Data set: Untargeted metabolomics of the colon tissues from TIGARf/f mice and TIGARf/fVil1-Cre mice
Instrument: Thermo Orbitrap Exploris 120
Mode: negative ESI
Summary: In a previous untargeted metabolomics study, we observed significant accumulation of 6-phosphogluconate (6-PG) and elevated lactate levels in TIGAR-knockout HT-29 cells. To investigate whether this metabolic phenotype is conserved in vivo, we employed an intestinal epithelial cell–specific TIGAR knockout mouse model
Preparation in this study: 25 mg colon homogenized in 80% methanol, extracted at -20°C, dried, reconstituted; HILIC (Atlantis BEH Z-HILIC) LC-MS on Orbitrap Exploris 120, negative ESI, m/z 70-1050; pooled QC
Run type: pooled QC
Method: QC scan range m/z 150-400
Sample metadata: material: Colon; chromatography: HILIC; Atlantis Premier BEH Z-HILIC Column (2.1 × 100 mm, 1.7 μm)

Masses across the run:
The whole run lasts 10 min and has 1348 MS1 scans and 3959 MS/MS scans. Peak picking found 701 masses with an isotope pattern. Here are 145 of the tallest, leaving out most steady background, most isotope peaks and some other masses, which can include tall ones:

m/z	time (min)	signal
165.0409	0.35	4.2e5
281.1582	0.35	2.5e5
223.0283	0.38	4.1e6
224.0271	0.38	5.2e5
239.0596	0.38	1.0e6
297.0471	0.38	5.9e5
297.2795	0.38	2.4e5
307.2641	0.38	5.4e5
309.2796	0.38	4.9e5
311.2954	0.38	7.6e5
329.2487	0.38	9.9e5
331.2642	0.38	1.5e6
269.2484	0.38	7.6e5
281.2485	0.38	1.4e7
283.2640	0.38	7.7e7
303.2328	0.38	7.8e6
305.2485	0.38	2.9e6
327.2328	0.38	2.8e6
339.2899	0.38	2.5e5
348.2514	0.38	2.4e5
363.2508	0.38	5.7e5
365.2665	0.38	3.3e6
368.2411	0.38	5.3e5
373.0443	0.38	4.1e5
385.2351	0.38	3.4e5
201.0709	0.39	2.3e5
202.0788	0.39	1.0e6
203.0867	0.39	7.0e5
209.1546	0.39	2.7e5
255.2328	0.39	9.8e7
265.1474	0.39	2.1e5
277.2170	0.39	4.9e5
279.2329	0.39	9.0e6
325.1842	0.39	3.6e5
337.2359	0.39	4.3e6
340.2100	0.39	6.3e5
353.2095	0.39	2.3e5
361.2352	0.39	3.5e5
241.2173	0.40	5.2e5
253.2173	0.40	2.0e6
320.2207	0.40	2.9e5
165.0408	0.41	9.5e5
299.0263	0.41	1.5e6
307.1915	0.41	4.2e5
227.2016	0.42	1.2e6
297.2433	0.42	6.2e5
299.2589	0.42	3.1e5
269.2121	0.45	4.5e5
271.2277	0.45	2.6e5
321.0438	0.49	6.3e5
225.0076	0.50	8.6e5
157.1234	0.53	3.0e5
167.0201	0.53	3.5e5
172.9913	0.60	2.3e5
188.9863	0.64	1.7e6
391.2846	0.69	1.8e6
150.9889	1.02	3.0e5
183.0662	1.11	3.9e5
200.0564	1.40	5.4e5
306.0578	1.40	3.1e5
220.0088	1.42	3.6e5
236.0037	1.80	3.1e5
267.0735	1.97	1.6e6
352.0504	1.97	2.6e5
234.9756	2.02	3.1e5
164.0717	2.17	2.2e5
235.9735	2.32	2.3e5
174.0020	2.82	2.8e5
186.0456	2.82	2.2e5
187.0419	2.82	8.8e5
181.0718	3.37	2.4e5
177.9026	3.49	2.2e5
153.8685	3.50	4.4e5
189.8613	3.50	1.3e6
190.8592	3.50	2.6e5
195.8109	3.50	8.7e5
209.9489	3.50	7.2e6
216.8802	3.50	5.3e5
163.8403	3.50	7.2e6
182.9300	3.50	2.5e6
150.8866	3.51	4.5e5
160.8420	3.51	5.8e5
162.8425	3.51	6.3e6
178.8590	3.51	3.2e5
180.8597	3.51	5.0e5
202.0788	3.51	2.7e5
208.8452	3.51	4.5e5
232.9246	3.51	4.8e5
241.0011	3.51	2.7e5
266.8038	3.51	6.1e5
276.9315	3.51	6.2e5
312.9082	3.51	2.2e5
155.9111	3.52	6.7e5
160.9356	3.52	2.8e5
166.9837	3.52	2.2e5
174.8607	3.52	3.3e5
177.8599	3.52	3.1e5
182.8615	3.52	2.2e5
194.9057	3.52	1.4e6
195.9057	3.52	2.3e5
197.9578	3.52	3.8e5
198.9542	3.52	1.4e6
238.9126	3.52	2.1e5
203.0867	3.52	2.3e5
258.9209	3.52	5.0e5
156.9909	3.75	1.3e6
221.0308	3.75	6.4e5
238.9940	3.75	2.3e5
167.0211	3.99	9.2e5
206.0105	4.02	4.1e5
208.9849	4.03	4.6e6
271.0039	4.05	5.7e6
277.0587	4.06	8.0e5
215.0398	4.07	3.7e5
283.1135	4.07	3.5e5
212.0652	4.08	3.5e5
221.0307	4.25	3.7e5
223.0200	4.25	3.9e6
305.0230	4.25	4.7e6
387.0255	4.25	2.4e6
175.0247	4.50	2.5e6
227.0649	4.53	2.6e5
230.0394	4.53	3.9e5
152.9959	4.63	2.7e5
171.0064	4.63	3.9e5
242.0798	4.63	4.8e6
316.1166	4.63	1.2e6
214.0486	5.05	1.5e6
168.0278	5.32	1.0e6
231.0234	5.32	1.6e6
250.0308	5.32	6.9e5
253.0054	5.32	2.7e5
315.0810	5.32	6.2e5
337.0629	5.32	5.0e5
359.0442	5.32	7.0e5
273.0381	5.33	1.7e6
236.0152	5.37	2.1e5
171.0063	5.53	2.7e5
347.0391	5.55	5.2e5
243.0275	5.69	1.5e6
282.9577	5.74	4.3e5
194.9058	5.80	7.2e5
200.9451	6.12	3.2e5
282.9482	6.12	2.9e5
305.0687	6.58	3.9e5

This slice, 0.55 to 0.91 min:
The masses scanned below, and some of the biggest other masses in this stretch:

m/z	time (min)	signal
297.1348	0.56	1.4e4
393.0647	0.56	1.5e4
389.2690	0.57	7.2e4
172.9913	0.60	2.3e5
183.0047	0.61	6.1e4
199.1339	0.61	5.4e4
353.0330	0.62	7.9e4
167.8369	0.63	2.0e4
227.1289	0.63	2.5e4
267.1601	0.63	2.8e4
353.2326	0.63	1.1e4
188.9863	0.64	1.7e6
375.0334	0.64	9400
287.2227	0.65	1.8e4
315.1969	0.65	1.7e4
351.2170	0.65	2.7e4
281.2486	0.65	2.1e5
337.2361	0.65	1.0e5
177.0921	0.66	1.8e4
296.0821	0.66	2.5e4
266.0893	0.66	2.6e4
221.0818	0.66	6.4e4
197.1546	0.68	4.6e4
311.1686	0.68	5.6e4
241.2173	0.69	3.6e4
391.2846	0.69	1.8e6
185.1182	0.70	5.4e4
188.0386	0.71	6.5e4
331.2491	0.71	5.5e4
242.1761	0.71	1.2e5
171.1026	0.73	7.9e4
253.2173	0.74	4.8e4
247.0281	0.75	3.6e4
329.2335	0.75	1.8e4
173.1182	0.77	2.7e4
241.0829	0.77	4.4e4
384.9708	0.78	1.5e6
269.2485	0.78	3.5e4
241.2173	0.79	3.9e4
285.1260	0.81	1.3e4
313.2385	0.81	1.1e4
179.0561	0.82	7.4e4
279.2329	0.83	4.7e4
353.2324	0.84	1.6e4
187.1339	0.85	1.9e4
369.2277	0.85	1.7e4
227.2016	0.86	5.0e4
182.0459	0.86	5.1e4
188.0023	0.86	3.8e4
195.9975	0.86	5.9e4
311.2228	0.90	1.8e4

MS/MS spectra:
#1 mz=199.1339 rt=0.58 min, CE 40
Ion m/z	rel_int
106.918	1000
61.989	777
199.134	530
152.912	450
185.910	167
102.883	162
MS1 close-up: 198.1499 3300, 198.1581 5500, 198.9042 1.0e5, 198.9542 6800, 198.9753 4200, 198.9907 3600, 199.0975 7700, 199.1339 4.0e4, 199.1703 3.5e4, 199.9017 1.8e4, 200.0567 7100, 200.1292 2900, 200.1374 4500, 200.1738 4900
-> The ion is C11H19O3-. Some main peaks are unassigned, so the spectrum may be mixed. The spectrum may be mixed.

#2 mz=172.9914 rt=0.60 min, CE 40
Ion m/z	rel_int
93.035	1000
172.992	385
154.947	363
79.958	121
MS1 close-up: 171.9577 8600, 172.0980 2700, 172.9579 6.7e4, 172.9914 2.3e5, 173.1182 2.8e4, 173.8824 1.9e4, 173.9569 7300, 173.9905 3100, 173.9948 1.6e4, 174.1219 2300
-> Best structure, with high confidence: Phenylsulfate, O=S(=O)(O)Oc1ccccc1 (C6H6O4S, [M-H]-). Likely class: Organic sulfuric acids and derivatives.
Peaks:
  93.035 C6H5O- (*Oc1ccccc1)
  172.992 C6H5O4S- precursor
Chance of each structure for C6H6O4S [M-H]-:
  Phenylsulfate, O=S(=O)(O)Oc1ccccc1, p=0.91
  not listed, p=0.09

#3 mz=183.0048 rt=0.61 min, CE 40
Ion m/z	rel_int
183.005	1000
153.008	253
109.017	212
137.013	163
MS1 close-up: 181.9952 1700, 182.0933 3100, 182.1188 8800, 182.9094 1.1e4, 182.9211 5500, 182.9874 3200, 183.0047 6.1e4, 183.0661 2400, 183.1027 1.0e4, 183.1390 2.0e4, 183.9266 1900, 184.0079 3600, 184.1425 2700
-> The ion is C6H3N2O5-.

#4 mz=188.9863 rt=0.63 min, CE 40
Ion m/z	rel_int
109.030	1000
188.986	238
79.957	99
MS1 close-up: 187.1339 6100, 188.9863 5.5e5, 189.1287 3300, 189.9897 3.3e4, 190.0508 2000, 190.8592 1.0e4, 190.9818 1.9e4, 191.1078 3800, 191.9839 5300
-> Ion C6H5O5S-, likely [M-H]- of C6H6O5S; structure open.
Peaks:
  109.030 C6H5O2- loss of SO3
  188.986 C6H5O5S- precursor
Chance of each structure for C6H6O5S [M-H]-:
  Pyrocatechol sulfate, O=S(=O)(O)Oc1ccccc1O, p=0.33
  Quinol sulfate, O=S(=O)(O)Oc1ccc(O)cc1, p=0.05
  not listed, p=0.62

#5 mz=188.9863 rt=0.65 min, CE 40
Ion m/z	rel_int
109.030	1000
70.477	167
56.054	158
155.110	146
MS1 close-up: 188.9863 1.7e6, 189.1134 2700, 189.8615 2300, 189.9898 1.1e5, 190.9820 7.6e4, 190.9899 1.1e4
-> Ion C6H5O5S-, likely [M-H]- of C6H6O5S; structure open.
Peaks:
  109.030 C6H5O2- loss of SO3
Chance of each structure for C6H6O5S [M-H]-:
  Pyrocatechol sulfate, O=S(=O)(O)Oc1ccccc1O, p=0.10
  Quinol sulfate, O=S(=O)(O)Oc1ccc(O)cc1, p=0.04
  resorcinol sulfate, O=S(=O)(O)Oc1cccc(O)c1, p=0.03
  not listed, p=0.83

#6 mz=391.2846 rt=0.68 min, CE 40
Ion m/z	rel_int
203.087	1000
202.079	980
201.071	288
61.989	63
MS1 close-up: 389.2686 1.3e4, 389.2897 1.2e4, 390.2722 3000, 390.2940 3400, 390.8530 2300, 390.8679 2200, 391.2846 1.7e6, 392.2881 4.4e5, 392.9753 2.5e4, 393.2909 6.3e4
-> The ion is C24H39O4-. A better scan would help confirm this.

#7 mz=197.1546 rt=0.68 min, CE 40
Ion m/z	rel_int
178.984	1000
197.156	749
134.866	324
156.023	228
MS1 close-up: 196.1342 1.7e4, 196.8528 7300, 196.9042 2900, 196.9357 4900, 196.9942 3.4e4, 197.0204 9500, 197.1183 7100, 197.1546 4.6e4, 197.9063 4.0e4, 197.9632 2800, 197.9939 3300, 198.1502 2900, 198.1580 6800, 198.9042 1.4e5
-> Tentative composition C12H21O2-. Some main peaks are unassigned, so the spectrum may be mixed. The spectrum may be mixed.

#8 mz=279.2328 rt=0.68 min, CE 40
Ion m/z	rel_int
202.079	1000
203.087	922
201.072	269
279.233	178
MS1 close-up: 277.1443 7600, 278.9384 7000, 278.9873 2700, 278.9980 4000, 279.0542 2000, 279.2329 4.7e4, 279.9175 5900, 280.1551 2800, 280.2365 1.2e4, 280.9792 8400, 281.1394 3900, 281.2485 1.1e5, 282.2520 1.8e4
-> Tentative composition C18H31O2-. Some main peaks are unassigned, so the spectrum may be mixed.

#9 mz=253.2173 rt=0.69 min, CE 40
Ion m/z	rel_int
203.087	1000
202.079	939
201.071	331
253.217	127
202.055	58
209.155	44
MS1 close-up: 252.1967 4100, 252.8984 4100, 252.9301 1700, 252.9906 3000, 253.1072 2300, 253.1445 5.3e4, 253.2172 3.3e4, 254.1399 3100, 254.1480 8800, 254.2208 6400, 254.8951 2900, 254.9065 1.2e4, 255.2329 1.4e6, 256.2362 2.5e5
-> Ion C16H29O2-, likely [M-H]- of C16H30O2; structure open. Some main peaks are unassigned, so the spectrum may be mixed. The spectrum may be mixed.

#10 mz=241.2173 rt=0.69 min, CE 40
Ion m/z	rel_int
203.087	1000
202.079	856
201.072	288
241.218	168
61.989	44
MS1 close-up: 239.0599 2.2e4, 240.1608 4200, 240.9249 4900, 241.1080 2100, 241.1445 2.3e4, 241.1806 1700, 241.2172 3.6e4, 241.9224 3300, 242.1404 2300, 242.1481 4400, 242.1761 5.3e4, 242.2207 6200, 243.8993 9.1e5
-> The ion is C15H29O2-. Some main peaks are unassigned, so the spectrum may be mixed.

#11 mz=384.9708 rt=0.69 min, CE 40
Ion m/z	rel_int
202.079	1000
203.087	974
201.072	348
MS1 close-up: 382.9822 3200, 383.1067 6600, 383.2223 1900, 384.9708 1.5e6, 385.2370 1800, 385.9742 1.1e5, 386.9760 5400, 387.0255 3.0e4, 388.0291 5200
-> Formula candidates: C16H11Cl2O5S-, score 0.17.

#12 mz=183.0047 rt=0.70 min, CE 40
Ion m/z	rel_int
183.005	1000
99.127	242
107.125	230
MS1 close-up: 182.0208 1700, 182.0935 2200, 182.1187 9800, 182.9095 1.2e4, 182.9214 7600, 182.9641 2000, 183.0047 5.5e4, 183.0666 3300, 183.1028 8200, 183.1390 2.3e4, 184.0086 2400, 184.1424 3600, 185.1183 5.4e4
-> The ion is C6H3N2O5-. A better scan would help confirm this. The spectrum may be mixed.

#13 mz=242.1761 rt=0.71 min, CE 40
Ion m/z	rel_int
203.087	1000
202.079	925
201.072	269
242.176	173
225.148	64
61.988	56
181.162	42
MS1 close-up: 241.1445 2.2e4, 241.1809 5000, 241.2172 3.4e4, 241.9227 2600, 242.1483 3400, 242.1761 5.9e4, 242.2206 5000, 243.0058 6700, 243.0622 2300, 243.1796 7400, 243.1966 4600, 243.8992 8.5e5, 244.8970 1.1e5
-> Tentative composition C13H24NO3-. The call may need more than this one scan. Some main peaks are unassigned, so the spectrum may be mixed.

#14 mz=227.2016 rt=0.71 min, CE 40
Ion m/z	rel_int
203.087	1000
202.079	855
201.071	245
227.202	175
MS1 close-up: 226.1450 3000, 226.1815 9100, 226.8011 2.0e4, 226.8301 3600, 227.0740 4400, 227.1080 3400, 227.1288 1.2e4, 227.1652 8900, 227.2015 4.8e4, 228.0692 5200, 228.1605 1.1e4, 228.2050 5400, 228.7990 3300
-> The ion is C14H27O2-. Some main peaks are unassigned, so the spectrum may be mixed. The spectrum may be mixed.

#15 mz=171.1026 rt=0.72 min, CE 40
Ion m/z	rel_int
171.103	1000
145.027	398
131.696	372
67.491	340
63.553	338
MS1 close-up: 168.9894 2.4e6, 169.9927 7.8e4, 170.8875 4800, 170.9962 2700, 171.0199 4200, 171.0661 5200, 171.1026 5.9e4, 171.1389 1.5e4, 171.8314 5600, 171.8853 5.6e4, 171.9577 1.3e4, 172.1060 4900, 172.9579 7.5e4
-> The ion is C9H15O3-. A better scan would help confirm this.

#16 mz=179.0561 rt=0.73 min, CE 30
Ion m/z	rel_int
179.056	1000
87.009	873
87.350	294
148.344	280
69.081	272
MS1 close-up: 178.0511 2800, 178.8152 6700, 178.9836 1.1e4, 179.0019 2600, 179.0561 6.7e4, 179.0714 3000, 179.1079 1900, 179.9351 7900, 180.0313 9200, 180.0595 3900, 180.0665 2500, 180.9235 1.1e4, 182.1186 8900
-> Ion C6H11O6-, likely [M-H]- of C6H12O6; structure open. A better scan would help confirm this.
Peaks:
  87.009 C3H3O3- loss of C3H8O3
  179.056 C6H11O6- precursor
Chance of each structure for C6H12O6 [M-H]-:
  3-deoxy-arabino-hexonic acid, O=C(O)C(O)CC(O)C(O)CO, p=0.29
  myo-Inositol, OC1C(O)C(O)C(O)C(O)C1O, p=0.04
  not listed, p=0.67

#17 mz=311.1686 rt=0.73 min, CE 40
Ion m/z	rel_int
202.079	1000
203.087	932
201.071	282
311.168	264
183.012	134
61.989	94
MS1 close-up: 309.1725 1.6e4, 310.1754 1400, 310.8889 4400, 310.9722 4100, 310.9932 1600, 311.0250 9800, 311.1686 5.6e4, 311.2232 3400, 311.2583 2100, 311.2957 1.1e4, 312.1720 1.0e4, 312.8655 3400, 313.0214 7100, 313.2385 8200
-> Tentative composition C17H27O3S-. Some main peaks are unassigned, so the spectrum may be mixed.

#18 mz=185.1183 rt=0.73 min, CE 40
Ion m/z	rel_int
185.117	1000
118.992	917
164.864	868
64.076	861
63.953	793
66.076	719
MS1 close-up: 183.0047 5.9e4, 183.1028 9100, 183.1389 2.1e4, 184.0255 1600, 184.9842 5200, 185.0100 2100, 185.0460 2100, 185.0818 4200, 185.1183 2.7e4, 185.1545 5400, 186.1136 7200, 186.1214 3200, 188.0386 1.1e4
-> Tentative composition C10H17O3-. Some main peaks are unassigned, so the spectrum may be mixed.

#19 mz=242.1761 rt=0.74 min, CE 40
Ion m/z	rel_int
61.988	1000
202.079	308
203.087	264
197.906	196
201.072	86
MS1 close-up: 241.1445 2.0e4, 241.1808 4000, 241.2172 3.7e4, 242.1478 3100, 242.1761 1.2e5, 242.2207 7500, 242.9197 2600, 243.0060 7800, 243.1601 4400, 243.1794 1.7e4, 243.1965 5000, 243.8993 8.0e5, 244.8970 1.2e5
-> Tentative composition C13H24NO3-.

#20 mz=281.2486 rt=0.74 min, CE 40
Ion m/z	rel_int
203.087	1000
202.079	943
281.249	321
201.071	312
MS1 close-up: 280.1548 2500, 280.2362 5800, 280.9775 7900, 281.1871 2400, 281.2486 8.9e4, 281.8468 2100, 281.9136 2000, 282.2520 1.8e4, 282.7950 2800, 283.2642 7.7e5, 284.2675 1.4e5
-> The ion is C18H33O2-. Some main peaks are unassigned, so the spectrum may be mixed.

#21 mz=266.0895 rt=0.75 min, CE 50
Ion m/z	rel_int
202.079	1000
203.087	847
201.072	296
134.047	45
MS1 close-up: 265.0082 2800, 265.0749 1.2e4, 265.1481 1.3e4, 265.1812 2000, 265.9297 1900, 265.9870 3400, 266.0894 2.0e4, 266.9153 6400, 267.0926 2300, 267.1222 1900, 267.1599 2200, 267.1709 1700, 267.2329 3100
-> Tentative composition C10H12N5O4-. Some main peaks are unassigned, so the spectrum may be mixed.

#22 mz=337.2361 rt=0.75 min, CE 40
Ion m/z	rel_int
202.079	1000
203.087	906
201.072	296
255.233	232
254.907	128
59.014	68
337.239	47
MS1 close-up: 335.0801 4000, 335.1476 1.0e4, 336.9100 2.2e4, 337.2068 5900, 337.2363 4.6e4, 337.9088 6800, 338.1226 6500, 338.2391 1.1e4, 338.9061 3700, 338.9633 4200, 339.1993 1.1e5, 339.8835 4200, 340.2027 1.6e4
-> Tentative composition C18H34NaO4-. Another ion of the same compound would help confirm this. Some main peaks are unassigned, so the spectrum may be mixed.

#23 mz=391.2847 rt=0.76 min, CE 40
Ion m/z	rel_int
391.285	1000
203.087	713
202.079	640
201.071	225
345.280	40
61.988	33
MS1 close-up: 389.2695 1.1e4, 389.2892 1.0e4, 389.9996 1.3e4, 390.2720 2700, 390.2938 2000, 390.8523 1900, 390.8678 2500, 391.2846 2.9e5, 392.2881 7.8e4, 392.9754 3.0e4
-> The ion is C24H39O4-. A better scan would help confirm this.

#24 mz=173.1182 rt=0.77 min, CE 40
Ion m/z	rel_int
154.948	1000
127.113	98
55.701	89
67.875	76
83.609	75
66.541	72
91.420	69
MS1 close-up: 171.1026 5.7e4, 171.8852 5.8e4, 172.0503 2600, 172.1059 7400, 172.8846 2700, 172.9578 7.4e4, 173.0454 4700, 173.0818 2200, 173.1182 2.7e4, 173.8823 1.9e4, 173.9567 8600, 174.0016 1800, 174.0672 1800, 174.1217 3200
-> Tentative composition C9H17O3-. Some main peaks are unassigned, so the spectrum may be mixed. The spectrum may be mixed.

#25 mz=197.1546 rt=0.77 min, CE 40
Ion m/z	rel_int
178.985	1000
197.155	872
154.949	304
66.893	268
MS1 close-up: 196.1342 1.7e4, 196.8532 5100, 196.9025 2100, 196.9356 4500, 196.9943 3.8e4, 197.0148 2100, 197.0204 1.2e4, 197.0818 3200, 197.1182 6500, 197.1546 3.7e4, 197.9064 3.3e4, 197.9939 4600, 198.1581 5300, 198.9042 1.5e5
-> Tentative composition C12H21O2-. Some main peaks are unassigned, so the spectrum may be mixed. The spectrum may be mixed.

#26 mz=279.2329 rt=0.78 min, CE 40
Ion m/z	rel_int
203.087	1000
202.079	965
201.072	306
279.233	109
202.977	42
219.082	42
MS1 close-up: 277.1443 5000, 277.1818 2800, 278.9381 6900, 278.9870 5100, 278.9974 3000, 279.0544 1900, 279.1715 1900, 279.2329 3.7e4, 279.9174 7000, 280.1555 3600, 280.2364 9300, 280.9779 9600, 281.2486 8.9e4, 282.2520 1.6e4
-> Tentative composition C18H31O2-. Some main peaks are unassigned, so the spectrum may be mixed.

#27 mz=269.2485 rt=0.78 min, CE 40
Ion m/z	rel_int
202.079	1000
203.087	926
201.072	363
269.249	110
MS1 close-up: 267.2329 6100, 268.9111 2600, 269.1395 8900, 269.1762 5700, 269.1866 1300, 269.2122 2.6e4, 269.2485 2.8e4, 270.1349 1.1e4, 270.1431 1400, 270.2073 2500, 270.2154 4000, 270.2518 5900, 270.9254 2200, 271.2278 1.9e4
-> Tentative composition C17H33O2-. Some main peaks are unassigned, so the spectrum may be mixed. The spectrum may be mixed.

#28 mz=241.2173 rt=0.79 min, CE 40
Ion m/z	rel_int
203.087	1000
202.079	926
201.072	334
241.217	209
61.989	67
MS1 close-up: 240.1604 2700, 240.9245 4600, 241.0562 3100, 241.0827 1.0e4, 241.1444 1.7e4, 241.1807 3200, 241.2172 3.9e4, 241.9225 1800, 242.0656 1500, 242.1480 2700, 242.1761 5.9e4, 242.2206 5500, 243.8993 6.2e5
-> The ion is C15H29O2-. Some main peaks are unassigned, so the spectrum may be mixed. The spectrum may be mixed.

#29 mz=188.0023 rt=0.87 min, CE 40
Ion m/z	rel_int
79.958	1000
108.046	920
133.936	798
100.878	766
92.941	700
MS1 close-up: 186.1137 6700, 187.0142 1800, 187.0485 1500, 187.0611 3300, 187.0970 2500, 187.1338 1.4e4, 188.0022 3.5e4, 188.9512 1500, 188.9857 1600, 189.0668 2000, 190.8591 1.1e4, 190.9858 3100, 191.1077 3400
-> Ion C6H6NO4S-, likely [M-H]- of C6H7NO4S; structure open. Some main peaks are unassigned, so the spectrum may be mixed.

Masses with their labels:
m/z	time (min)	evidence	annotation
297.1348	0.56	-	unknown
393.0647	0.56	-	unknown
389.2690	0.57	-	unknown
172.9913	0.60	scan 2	Phenylsulfate, C6H6O4S [M-H]-
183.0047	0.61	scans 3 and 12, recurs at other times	probably C6H3N2O5- (perhaps background, or a peak's tail)
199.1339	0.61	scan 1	probably C11H19O3- (the spectrum may be mixed)
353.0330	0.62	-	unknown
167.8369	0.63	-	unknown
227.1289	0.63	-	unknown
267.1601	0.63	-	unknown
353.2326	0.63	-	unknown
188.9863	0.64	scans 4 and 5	probably C6H6O5S [M-H]-
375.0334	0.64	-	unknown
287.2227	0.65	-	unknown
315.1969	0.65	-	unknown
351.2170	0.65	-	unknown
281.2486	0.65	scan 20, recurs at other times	probably C18H33O2- (the spectrum may be mixed) (perhaps background, or a peak's tail)
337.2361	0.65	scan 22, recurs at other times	tentatively C18H34NaO4- (the spectrum may be mixed) (perhaps background, or a peak's tail)
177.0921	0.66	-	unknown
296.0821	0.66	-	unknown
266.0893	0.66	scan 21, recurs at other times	tentatively C10H12N5O4- (the spectrum may be mixed) (perhaps background, or a peak's tail)
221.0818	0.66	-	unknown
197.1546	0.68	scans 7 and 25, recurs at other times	tentatively C12H21O2- (the spectrum may be mixed) (perhaps background, or a peak's tail)
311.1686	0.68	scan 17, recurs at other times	tentatively C17H27O3S- (the spectrum may be mixed) (perhaps background, or a peak's tail)
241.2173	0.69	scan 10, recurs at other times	probably C15H29O2- (the spectrum may be mixed) (perhaps background, or a peak's tail)
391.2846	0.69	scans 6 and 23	probably C24H39O4-
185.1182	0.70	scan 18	tentatively C10H17O3- (the spectrum may be mixed)
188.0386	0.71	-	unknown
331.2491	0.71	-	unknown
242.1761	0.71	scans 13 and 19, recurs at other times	tentatively C13H24NO3- (the spectrum may be mixed) (perhaps background, or a peak's tail)
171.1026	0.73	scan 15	probably C9H15O3-
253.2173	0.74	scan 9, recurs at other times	probably C16H30O2 [M-H]- (the spectrum may be mixed) (perhaps background, or a peak's tail)
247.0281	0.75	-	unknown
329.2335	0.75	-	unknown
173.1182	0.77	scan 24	tentatively C9H17O3- (the spectrum may be mixed)
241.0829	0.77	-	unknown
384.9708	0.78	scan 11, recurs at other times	unknown (perhaps background, or a peak's tail)
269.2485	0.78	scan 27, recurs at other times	tentatively C17H33O2- (the spectrum may be mixed) (perhaps background, or a peak's tail)
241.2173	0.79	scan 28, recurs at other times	probably C15H29O2- (the spectrum may be mixed) (perhaps background, or a peak's tail)
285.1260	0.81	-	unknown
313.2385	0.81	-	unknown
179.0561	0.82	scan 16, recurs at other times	probably C6H12O6 [M-H]- (perhaps background, or a peak's tail)
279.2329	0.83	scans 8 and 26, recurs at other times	tentatively C18H31O2- (the spectrum may be mixed) (perhaps background, or a peak's tail)
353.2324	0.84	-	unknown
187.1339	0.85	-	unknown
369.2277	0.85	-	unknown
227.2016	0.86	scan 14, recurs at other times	probably C14H27O2- (the spectrum may be mixed) (perhaps background, or a peak's tail)
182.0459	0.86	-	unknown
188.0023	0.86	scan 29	probably C6H7NO4S [M-H]- (the spectrum may be mixed)
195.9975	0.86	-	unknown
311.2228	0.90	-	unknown